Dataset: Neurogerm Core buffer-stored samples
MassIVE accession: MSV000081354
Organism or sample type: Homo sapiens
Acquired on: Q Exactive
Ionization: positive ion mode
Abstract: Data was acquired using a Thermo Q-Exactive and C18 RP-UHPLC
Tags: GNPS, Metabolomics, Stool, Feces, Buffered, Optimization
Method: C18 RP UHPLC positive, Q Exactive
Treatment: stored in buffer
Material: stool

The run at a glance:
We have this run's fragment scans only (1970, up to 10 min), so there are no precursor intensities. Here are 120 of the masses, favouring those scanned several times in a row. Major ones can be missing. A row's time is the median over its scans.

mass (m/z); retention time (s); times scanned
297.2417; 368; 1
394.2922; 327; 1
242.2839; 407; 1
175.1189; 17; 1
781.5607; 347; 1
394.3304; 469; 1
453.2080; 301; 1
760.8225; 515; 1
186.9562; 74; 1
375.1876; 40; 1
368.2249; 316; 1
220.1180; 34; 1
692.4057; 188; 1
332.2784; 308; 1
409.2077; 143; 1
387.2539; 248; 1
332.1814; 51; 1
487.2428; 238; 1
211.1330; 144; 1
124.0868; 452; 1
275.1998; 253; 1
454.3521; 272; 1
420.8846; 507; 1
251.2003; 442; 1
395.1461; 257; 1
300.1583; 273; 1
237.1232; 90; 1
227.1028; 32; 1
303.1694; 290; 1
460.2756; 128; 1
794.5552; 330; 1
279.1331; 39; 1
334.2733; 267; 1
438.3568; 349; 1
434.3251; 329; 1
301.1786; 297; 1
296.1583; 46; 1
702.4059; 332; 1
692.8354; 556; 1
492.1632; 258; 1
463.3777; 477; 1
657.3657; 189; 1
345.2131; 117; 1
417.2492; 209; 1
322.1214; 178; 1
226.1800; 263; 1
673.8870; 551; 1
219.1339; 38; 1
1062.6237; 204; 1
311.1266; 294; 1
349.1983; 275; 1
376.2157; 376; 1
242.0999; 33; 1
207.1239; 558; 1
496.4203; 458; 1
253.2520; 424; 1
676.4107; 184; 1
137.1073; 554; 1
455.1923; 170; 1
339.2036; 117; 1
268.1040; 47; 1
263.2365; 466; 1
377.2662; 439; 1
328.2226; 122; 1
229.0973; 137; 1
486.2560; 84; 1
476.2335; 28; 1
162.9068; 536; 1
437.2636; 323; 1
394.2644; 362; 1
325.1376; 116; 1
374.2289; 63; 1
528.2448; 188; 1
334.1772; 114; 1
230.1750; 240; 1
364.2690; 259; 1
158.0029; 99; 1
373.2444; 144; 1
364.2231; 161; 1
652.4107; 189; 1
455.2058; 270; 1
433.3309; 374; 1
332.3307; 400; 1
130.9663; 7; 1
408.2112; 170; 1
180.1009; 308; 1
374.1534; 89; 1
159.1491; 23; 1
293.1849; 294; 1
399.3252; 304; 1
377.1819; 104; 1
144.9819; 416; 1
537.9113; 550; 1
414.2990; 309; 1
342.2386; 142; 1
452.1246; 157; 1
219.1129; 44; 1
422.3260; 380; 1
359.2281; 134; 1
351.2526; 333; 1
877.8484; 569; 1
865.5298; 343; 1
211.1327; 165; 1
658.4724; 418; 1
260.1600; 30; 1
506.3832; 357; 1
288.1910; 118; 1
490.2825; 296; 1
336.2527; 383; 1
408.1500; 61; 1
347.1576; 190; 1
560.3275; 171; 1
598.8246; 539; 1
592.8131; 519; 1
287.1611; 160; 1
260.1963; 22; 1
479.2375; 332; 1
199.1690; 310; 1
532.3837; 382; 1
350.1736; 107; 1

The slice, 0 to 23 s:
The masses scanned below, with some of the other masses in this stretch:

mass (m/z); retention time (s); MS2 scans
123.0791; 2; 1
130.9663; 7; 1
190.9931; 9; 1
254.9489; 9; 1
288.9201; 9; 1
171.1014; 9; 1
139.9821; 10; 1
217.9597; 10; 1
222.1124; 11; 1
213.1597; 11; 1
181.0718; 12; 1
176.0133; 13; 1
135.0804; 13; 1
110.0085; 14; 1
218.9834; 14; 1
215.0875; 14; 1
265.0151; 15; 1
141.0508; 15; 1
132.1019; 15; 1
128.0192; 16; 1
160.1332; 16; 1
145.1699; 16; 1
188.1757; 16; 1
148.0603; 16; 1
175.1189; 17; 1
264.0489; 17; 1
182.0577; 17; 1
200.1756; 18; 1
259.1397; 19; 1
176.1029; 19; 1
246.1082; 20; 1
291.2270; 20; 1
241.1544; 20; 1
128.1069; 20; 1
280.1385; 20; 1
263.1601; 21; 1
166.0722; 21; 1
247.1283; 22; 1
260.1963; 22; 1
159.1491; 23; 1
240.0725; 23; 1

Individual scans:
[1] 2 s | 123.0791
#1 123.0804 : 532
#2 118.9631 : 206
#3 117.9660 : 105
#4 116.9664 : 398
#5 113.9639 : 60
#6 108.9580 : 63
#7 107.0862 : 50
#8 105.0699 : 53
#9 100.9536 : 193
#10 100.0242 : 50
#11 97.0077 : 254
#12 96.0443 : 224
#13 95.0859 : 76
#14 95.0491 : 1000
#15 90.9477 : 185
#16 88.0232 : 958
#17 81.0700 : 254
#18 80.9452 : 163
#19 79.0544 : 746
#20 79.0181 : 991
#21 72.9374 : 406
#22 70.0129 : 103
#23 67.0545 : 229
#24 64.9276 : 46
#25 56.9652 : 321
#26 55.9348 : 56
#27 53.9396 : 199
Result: Ion C8H11O+, likely [M+H]+ of C8H10O; structure open.

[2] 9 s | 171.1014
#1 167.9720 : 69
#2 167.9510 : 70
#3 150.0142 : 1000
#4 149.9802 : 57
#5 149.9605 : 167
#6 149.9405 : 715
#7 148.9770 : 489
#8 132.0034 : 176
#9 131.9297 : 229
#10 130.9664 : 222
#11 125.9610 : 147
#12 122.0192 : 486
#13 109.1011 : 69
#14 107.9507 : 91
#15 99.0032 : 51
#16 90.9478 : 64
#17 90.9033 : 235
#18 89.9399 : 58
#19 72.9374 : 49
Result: Tentative composition C9H15O3+. Another ion of the same compound would help confirm this. Much of the strong signal is not assigned to this ion.

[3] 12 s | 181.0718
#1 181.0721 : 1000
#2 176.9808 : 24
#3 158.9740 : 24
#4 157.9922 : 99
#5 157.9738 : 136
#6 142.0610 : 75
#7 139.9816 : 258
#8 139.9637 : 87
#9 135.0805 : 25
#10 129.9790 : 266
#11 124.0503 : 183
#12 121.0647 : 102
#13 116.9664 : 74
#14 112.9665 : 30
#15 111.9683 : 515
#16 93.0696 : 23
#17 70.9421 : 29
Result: Ion C7H9N4O2+, likely [M+H]+ of C7H8N4O2; structure open.

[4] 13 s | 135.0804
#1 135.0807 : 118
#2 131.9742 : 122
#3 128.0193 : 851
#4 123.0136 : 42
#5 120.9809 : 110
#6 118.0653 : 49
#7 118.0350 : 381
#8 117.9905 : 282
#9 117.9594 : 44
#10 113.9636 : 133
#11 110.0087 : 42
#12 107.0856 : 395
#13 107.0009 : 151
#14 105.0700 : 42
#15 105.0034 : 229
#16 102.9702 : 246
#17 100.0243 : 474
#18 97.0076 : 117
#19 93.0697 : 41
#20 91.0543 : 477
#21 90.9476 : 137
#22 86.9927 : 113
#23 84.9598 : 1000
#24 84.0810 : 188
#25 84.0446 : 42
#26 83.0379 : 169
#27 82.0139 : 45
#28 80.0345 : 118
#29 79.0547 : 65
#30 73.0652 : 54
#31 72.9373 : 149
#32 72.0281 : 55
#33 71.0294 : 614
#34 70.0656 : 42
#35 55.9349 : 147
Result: Neutral losses: CO to 107.0856. By mass alone: 107.0856 C8H11+, 91.0543 C7H7+, 79.0547 C6H7+. No formula scored well. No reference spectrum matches.

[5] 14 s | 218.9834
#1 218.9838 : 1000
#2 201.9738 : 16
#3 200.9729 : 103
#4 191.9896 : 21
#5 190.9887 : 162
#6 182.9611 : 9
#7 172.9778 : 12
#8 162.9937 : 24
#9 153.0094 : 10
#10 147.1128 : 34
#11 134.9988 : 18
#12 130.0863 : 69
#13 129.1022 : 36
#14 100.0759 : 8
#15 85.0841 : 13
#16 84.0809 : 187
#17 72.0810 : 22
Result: Tentative composition C7H4N2NaO3S+. This spectrum alone may not be enough to confirm it.

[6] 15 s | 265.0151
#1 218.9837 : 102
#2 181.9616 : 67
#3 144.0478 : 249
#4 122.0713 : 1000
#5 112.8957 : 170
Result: Formula candidates: C7H10ClN4O3S+, score 0.10. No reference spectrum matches.

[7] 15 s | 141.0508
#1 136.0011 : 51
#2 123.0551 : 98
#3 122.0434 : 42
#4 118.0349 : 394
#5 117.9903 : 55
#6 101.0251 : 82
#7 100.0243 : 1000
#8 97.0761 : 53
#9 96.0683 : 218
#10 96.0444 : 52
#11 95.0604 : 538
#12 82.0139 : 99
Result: No formula scored well. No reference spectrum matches.

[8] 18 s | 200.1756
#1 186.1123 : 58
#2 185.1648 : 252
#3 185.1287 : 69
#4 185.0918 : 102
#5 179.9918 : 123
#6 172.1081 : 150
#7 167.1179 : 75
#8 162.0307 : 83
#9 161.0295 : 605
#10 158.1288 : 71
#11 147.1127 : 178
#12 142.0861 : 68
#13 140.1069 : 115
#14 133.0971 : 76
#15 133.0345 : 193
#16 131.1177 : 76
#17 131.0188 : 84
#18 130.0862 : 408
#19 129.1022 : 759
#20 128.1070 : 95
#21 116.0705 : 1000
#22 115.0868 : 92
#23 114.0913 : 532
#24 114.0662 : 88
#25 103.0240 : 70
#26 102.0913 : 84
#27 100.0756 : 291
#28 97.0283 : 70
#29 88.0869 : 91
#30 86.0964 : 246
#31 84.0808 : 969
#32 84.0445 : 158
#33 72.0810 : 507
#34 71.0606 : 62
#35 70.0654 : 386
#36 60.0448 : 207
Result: Ion C10H22N3O+, likely [M+H]+ of C10H21N3O; structure open.
Fragment ions:
158.1288: C7H16N3O+ (C3H6 lost)
140.1069: C8H14NO+ (C2H8N2 lost)
131.1177: C6H15N2O+ (C4H7N lost)
129.1022: C6H13N2O+ (C4H9N lost)
128.1070: C7H14NO+ (C3H8N2 lost)
115.0868: C5H11N2O+ (C5H11N lost)
114.0913: C6H12NO+ (C4H10N2 lost)
114.0662: C4H8N3O+ (C6H14 lost)
102.0913: C5H12NO+ (C5H10N2 lost)
100.0756: C5H10NO+
88.0869: C3H10N3+
86.0964: C5H12N+
84.0808: C5H10N+
84.0445: C4H6NO+
72.0810: C4H10N+
71.0606: C3H7N2+
70.0654: C4H8N+
60.0448: C2H6NO+

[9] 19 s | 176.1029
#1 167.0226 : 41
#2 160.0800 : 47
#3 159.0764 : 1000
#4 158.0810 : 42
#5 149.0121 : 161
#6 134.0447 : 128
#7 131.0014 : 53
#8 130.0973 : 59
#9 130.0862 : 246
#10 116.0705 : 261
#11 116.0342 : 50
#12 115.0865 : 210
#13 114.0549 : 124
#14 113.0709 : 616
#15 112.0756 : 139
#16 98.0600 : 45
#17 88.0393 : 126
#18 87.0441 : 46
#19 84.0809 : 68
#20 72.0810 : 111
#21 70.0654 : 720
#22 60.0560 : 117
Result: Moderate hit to Citrulline, NC(=O)NCCCC(N)C(=O)O; C6H13N3O3 as [M+H]+. The formula is firmer than the structure. Class: Organic acids and derivatives / Carboxylic acids and derivatives.
Fragment ions:
159.0764: C6H11N2O3+ (NH3 lost)
130.0973: C5H12N3O+ (CH2O2 lost)
116.0705: C5H10NO2+ (CH4N2O lost)
115.0865: C5H11N2O+ (CH3NO2 lost)
114.0549: C5H8NO2+ (CH6N2O lost)
113.0709: C5H9N2O+ (CH5NO2 lost)
70.0654: C4H8N+

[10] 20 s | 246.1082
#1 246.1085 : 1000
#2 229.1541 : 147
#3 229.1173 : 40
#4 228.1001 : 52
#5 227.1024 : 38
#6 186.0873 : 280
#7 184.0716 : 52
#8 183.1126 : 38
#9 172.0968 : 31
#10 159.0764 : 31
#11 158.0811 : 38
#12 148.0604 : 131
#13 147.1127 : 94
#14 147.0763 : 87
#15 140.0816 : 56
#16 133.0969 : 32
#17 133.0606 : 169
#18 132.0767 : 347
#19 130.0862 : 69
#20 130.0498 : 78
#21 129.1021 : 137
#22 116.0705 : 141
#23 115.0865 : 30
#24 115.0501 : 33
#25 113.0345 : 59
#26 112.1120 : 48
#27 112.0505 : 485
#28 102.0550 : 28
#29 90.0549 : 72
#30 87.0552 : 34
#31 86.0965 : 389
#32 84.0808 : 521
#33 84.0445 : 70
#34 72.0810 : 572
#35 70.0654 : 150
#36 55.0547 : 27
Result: Composition C9H16N3O5+; not identified further.
Fragment ions:
246.1085: precursor
186.0873: C7H12N3O3+ (C2H4O2 lost)
184.0716: C7H10N3O3+ (C2H6O2 lost)
172.0968: C8H14NO3+ (CH2N2O2 lost)
159.0764: C6H11N2O3+ (C3H5NO2 lost)
158.0811: C7H12NO3+ (C2H4N2O2 lost)
148.0604: C5H10NO4+ (C4H6N2O lost)
147.1127: C6H15N2O2+ (C3HNO3 lost)
147.0763: C5H11N2O3+ (C4H5NO2 lost)
140.0816: C6H10N3O+
133.0969: C5H13N2O2+
133.0606: C4H9N2O3+
132.0767: C4H10N3O2+
130.0862: C6H12NO2+
130.0498: C5H8NO3+
129.1021: C6H13N2O+
116.0705: C5H10NO2+
115.0865: C5H11N2O+
115.0501: C4H7N2O2+
113.0345: C4H5N2O2+
112.1120: C7H14N+
112.0505: C4H6N3O+
102.0550: C4H8NO2+
90.0549: C3H8NO2+
87.0552: C3H7N2O+
86.0965: C5H12N+
84.0808: C5H10N+
84.0445: C4H6NO+
72.0810: C4H10N+
70.0654: C4H8N+
55.0547: C4H7+

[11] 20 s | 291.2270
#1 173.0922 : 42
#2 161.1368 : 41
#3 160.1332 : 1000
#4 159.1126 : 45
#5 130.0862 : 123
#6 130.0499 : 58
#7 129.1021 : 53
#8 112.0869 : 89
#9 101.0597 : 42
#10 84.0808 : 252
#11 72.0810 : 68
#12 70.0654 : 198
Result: By mass alone: 160.1332 C8H18NO2+, 130.0862 C6H12NO2+, 129.1021 C6H13N2O+, 112.0869 C5H10N3+, 84.0808 C5H10N+, 72.0810 C4H10N+, 70.0654 C4H8N+. Formula candidates: C14H31N2O4+, score 0.28. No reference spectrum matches.

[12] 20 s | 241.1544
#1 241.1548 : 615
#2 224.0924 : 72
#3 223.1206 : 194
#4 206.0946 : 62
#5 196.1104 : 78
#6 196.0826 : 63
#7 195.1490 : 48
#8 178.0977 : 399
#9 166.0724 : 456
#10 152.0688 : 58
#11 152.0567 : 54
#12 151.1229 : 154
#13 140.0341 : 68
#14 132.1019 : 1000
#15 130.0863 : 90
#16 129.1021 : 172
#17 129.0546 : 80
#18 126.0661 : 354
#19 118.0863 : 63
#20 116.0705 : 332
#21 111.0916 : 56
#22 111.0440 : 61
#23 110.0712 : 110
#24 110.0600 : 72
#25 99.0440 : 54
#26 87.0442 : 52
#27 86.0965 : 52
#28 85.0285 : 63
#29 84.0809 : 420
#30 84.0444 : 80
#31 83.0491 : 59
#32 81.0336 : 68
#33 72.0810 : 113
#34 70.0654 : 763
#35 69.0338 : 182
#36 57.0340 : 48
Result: Tentative composition C12H21N2O3+. Likely class: Carboxylic acids and derivatives.
Fragment ions:
241.1548: precursor
223.1206: C12H17NO3+•
195.1490: C11H19N2O+ (CH2O2 lost)
151.1229: C9H15N2+ (C3H6O3 lost)
140.0341: C6H6NO3+
132.1019: C6H14NO2+
130.0863: C6H12NO2+
129.1021: C6H13N2O+
129.0546: C6H9O3+
118.0863: C5H12NO2+
116.0705: C5H10NO2+
111.0916: C6H11N2+
111.0440: C6H7O2+
110.0600: C6H8NO+
99.0440: C5H7O2+
87.0442: C4H7O2+
86.0965: C5H12N+
85.0285: C4H5O2+
84.0809: C5H10N+
84.0444: C4H6NO+
83.0491: C5H7O+
81.0336: C5H5O+
72.0810: C4H10N+
70.0654: C4H8N+
69.0338: C4H5O+
57.0340: C3H5O+

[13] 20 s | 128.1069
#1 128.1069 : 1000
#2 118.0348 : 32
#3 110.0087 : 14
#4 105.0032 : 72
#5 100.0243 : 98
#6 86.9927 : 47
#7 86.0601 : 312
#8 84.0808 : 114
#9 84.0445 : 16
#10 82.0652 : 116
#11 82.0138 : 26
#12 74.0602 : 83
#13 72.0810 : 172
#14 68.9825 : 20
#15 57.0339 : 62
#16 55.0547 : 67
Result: Composition C7H14NO+; not identified further.
Fragment ions:
128.1069: precursor
86.0601: C4H8NO+ (C3H6 lost)
84.0808: C5H10N+ (C2H4O lost)
84.0445: C4H6NO+ (C3H8 lost)
82.0652: C5H8N+ (C2H6O lost)
74.0602: C3H8NO+ (C4H6 lost)
72.0810: C4H10N+ (C3H4O lost)
57.0339: C3H5O+ (C4H9N lost)
55.0547: C4H7+ (C3H7NO lost)

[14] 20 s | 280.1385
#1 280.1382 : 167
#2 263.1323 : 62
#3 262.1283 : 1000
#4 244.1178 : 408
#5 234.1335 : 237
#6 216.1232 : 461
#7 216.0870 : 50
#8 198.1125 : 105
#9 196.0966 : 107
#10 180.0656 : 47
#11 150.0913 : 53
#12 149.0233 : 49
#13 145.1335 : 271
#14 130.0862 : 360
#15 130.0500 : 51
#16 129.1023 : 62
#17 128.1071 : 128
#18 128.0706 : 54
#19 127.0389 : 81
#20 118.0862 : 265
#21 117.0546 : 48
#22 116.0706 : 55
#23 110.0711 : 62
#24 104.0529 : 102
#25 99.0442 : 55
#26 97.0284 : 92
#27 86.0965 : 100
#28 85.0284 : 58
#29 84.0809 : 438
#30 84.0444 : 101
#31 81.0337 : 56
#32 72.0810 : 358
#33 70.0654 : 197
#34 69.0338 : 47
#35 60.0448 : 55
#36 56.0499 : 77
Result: Ion C11H22NO7+, likely [M+H]+ of C11H21NO7; structure open. Likely class: Carboxylic acids and derivatives.
Ranked candidates for C11H21NO7 [M+H]+:
0.12 CC(C)C(NCC(=O)C(O)C(O)C(O)CO)C(=O)O
0.08 N-(1-Deoxy-1-fructosyl)valine, CC(C)C(NCC1(O)OC(CO)C(O)C1O)C(=O)O
0.06 N-(1-deoxy-fructopyranos-1-yl)-valine betaine, CC(C)C(NCC1(O)OCC(O)C(O)C1O)C(=O)O
0.05 CC(C)C(NC(C=O)C(O)C(O)C(O)CO)C(=O)O
0.69 something else
Fragment ions:
280.1382: precursor
262.1283: C11H20NO6+ (H2O lost)
244.1178: C11H18NO5+ (2 H2O lost)
234.1335: C10H20NO5+ (CH2O2 lost)
216.1232: C10H18NO4+ (CH2O2 + H2O lost)
216.0870: C9H14NO5+
198.1125: C10H16NO3+
196.0966: C10H14NO3+
180.0656: C9H10NO3+
150.0913: C9H12NO+
149.0233: C8H5O3+
130.0862: C6H12NO2+
130.0500: C5H8NO3+
128.1071: C7H14NO+
128.0706: C6H10NO2+
127.0389: C6H7O3+
118.0862: C5H12NO2+
117.0546: C5H9O3+
116.0706: C5H10NO2+
99.0442: C5H7O2+
97.0284: C5H5O2+
86.0965: C5H12N+
85.0284: C4H5O2+
84.0809: C5H10N+
84.0444: C4H6NO+
81.0337: C5H5O+
72.0810: C4H10N+
70.0654: C4H8N+
69.0338: C4H5O+
60.0448: C2H6NO+
56.0499: C3H6N+

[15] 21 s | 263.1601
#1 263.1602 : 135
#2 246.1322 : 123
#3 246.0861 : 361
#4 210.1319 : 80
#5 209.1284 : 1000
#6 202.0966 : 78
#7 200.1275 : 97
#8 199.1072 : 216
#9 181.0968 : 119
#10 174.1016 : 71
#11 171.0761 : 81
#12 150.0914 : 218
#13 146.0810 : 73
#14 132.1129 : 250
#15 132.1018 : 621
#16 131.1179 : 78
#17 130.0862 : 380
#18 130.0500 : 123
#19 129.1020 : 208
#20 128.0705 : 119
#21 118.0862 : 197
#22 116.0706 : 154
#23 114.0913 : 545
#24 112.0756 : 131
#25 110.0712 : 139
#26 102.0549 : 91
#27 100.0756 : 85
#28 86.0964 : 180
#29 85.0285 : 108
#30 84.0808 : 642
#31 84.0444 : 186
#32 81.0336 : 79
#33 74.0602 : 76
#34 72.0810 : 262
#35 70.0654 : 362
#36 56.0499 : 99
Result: Tentative composition C11H23N2O5+.
Fragment ions:
263.1602: precursor
209.1284: C11H17N2O2+ (3 H2O lost)
200.1275: C10H18NO3+ (CH5NO2 lost)
199.1072: C9H15N2O3+
181.0968: C9H13N2O2+
150.0914: C9H12NO+
146.0810: C6H12NO3+
132.1018: C6H14NO2+
131.1179: C6H15N2O+
130.0862: C6H12NO2+
130.0500: C5H8NO3+
129.1020: C6H13N2O+
128.0705: C6H10NO2+
118.0862: C5H12NO2+
116.0706: C5H10NO2+
114.0913: C6H12NO+
112.0756: C6H10NO+
102.0549: C4H8NO2+
100.0756: C5H10NO+
86.0964: C5H12N+
85.0285: C4H5O2+
84.0808: C5H10N+
84.0444: C4H6NO+
81.0336: C5H5O+
74.0602: C3H8NO+
72.0810: C4H10N+
70.0654: C4H8N+
56.0499: C3H6N+

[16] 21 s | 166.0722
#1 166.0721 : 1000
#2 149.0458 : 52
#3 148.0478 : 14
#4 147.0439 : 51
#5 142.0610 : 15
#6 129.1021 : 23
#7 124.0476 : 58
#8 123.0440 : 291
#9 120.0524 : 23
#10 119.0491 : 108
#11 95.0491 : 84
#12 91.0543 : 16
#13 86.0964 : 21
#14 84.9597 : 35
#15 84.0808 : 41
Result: Tentative composition C6H8N5O+.

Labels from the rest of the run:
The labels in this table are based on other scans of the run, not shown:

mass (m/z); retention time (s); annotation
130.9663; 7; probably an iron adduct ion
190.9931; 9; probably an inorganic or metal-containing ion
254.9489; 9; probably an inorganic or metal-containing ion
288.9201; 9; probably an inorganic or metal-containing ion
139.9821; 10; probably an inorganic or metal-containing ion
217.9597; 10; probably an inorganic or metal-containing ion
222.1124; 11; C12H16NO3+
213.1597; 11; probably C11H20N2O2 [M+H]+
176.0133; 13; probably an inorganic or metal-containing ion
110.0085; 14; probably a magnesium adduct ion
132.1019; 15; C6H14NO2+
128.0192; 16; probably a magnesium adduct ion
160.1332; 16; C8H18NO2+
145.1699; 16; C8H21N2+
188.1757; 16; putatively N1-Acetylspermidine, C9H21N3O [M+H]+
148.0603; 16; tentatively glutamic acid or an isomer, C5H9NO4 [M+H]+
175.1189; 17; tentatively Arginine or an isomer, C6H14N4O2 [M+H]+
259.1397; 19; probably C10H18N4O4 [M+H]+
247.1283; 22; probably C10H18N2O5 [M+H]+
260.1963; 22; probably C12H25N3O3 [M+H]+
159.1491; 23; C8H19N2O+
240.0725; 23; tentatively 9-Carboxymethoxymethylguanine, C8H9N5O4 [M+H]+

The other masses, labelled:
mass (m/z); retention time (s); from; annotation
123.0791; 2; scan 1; probably C8H10O [M+H]+
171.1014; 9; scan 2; tentatively C9H15O3+ (the spectrum may be mixed)
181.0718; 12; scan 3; probably C7H8N4O2 [M+H]+
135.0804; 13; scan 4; unassigned
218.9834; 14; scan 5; tentatively C7H4N2NaO3S+
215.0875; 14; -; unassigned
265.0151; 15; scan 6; unassigned
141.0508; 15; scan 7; unassigned
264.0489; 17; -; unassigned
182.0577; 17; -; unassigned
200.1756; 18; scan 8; probably C10H21N3O [M+H]+
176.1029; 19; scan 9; tentatively Citrulline or an isomer, C6H13N3O3 [M+H]+
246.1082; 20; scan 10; C9H16N3O5+
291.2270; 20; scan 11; unassigned
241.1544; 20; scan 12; tentatively C12H21N2O3+
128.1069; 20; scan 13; C7H14NO+
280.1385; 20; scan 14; probably C11H21NO7 [M+H]+
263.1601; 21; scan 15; tentatively C11H23N2O5+
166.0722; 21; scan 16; tentatively C6H8N5O+